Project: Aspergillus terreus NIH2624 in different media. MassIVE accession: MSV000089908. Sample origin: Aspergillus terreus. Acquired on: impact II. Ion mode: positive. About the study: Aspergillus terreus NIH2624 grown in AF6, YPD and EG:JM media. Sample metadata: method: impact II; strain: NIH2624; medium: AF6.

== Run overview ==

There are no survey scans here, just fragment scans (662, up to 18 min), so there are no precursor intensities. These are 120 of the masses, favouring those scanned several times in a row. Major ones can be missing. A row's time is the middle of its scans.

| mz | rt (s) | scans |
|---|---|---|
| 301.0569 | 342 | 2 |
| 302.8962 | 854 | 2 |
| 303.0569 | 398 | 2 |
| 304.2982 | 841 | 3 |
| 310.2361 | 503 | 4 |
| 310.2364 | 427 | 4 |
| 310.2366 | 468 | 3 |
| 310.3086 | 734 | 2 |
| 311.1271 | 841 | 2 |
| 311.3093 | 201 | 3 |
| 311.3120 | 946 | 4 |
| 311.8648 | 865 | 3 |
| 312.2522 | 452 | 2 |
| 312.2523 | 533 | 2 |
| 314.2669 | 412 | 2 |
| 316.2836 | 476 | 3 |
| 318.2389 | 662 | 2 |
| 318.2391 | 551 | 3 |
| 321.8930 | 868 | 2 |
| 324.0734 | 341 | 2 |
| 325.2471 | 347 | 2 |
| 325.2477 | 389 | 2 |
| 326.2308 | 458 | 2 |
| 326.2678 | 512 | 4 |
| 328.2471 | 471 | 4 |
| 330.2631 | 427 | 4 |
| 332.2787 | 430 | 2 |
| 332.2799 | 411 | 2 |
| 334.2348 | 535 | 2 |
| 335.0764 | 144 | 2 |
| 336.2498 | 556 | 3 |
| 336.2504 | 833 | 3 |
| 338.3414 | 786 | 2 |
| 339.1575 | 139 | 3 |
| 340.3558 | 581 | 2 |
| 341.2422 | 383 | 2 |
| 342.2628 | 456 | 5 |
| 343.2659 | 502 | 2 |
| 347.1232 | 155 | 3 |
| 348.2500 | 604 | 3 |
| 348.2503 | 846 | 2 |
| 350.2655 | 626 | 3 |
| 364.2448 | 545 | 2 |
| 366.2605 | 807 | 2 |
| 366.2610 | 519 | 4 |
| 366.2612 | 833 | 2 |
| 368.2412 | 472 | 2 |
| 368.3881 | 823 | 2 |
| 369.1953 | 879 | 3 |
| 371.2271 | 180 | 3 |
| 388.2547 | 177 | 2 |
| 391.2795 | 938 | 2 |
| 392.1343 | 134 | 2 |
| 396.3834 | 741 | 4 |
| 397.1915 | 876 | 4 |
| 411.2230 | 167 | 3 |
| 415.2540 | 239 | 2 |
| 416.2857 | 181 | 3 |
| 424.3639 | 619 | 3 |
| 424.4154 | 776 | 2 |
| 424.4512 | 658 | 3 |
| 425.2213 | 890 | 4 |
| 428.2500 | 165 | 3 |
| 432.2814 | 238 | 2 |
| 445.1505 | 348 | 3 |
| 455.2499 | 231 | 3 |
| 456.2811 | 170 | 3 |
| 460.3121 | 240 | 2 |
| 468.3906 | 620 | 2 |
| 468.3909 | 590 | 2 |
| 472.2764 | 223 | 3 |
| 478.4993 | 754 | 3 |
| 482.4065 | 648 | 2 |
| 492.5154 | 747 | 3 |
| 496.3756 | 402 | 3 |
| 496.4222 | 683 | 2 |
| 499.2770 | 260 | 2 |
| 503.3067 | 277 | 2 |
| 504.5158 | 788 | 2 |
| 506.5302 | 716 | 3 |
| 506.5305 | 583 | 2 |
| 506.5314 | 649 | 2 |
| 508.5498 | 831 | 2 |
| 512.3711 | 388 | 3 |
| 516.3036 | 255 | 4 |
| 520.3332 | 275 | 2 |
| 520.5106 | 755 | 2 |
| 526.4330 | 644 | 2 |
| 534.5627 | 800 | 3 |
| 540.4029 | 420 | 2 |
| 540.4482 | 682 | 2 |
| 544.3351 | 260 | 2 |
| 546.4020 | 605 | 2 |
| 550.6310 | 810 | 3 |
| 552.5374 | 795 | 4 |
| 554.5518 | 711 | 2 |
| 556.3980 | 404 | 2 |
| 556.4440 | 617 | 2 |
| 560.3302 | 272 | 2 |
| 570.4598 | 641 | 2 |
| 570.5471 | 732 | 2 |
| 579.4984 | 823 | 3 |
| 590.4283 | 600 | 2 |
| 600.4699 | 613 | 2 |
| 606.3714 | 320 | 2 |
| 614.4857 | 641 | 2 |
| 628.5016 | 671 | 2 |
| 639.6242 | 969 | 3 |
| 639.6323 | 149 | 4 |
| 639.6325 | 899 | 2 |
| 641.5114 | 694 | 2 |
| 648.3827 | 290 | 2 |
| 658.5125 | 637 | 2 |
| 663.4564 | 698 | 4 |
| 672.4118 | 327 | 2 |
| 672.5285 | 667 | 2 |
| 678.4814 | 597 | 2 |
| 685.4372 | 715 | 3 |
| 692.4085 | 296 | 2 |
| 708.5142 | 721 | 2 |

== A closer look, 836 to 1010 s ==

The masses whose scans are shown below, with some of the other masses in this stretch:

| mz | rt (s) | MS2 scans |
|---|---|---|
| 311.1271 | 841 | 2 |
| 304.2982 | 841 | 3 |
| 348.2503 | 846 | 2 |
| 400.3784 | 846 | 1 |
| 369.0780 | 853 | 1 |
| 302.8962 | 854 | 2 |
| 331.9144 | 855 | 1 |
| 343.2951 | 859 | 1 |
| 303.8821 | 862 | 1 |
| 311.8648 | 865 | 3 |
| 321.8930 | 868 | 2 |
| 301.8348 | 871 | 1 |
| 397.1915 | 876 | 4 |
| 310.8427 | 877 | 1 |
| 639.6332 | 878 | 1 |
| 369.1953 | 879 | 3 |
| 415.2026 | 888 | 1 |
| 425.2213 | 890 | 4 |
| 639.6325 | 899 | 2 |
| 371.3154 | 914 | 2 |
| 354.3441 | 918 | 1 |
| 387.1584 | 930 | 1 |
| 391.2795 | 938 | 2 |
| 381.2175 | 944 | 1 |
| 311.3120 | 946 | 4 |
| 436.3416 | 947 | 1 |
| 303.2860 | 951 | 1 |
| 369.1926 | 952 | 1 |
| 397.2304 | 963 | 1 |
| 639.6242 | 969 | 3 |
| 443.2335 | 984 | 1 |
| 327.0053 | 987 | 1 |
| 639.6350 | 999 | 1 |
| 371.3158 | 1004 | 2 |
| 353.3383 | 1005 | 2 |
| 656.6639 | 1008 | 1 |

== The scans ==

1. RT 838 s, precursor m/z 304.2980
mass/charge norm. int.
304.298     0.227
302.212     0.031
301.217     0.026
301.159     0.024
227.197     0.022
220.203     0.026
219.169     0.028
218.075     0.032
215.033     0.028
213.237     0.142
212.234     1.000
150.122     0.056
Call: Best ion formula, uncertain: C21H38N+. This scan alone may not settle the call. Much of the strong signal is not assigned to this ion.

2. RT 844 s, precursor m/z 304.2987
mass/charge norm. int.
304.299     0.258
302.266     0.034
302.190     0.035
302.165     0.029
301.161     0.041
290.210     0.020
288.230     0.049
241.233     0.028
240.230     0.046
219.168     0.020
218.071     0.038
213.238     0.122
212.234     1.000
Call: Best ion formula, uncertain: C21H38N+. This scan alone may not settle the call. Much of the strong signal is not assigned to this ion.

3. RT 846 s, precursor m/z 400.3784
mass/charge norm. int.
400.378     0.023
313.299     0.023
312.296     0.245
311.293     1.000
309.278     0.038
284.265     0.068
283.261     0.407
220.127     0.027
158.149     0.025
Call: Best ion formula, uncertain: C24H50NO3+.

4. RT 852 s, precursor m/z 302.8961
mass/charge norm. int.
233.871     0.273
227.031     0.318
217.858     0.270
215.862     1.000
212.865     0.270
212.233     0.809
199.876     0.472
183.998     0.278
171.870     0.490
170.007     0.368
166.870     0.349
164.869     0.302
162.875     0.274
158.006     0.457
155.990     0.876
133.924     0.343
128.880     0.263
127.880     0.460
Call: Likely inorganic or metal-containing ion. This scan alone may not settle the call. Estimated probability 0.69.

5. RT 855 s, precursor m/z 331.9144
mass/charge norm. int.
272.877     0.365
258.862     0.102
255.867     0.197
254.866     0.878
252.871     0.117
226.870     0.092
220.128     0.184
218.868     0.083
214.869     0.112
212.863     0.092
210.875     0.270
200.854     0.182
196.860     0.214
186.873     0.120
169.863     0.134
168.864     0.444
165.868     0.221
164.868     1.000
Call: Likely inorganic or metal-containing ion. Estimated probability 0.80.

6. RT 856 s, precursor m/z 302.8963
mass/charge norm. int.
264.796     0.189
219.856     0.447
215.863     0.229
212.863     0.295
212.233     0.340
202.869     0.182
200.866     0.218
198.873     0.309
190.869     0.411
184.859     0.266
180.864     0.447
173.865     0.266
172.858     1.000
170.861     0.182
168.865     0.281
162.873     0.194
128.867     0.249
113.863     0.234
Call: Likely inorganic or metal-containing ion. Estimated probability 0.65.

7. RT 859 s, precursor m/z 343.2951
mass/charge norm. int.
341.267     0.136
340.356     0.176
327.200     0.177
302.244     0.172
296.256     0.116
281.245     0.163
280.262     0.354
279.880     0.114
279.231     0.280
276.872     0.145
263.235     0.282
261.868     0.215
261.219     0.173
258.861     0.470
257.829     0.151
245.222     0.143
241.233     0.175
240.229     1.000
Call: Best ion formula, uncertain: C19H39N2O3+. Much of the strong signal is not assigned to this ion.

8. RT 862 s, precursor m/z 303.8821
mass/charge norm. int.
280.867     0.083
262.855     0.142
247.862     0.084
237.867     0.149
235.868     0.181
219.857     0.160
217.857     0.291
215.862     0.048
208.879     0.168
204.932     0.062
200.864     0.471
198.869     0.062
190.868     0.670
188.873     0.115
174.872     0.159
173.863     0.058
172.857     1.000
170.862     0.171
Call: Likely inorganic or metal-containing ion. Estimated probability 0.80.

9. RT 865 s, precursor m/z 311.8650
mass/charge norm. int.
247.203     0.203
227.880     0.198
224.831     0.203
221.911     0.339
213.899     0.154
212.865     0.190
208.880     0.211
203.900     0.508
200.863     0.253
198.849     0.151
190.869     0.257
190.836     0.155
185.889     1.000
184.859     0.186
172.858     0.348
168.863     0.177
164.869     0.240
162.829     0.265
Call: Likely inorganic or metal-containing ion. Estimated probability 0.65.

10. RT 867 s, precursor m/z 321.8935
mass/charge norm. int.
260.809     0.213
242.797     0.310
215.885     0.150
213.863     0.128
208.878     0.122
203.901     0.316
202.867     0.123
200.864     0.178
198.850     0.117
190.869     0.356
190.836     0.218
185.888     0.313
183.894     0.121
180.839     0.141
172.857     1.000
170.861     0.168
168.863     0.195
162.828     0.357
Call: Likely inorganic or metal-containing ion. Estimated probability 0.80.

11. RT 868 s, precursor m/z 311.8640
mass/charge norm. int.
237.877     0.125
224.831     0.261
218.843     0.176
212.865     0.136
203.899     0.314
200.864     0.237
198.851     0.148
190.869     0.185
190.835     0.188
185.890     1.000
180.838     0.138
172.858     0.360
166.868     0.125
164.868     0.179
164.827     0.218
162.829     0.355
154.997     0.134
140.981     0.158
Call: Likely inorganic or metal-containing ion. Estimated probability 0.65.

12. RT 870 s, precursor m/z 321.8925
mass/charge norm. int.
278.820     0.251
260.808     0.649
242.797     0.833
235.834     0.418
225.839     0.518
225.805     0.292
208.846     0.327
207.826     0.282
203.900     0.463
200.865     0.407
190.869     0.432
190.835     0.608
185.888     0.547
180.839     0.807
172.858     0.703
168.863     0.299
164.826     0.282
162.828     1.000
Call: Likely inorganic or metal-containing ion. Estimated probability 0.65.

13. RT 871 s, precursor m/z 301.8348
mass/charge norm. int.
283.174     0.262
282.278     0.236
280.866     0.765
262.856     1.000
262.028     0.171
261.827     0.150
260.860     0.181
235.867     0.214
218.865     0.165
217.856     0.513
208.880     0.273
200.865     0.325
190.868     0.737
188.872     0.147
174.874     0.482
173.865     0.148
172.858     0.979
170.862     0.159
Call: Likely inorganic or metal-containing ion. Estimated probability 0.80.

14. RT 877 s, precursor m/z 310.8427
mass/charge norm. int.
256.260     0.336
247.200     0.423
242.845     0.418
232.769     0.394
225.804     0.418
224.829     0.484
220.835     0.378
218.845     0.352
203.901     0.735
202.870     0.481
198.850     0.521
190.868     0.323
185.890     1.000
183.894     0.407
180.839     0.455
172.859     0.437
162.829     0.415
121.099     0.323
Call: Likely inorganic or metal-containing ion. Estimated probability 0.65.

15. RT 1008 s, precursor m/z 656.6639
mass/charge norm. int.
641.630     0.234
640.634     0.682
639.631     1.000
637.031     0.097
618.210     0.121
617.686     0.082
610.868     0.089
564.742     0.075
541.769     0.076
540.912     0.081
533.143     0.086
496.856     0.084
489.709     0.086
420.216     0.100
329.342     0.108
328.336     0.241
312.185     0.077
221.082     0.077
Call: Likely inorganic or metal-containing ion. Estimated probability 0.65.

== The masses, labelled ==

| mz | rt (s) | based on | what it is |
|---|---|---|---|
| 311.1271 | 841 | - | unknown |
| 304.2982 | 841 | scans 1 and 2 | tentatively C21H38N+ (the spectrum may be mixed) |
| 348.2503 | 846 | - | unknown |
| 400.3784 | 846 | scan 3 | tentatively C24H50NO3+ |
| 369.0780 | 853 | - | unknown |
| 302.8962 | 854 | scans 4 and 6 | probably an inorganic or metal-containing ion |
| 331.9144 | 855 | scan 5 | probably an inorganic or metal-containing ion |
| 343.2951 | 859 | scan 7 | tentatively C19H39N2O3+ (the spectrum may be mixed) |
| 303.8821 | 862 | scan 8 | probably an inorganic or metal-containing ion |
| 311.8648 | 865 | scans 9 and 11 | probably an inorganic or metal-containing ion |
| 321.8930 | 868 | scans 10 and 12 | probably an inorganic or metal-containing ion |
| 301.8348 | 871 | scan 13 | probably an inorganic or metal-containing ion |
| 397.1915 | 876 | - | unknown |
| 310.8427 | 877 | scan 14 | probably an inorganic or metal-containing ion |
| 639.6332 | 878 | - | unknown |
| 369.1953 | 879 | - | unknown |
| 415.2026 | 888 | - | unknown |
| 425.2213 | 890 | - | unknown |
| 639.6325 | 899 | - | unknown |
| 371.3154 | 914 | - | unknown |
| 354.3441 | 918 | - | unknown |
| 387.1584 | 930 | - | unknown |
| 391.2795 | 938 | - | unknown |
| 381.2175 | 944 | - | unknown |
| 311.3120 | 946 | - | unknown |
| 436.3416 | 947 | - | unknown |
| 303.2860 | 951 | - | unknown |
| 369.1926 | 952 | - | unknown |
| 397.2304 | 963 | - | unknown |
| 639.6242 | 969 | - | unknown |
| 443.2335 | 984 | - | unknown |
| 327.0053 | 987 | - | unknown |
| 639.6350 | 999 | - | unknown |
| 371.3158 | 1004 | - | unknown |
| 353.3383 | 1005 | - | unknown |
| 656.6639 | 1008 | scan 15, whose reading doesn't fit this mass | unknown |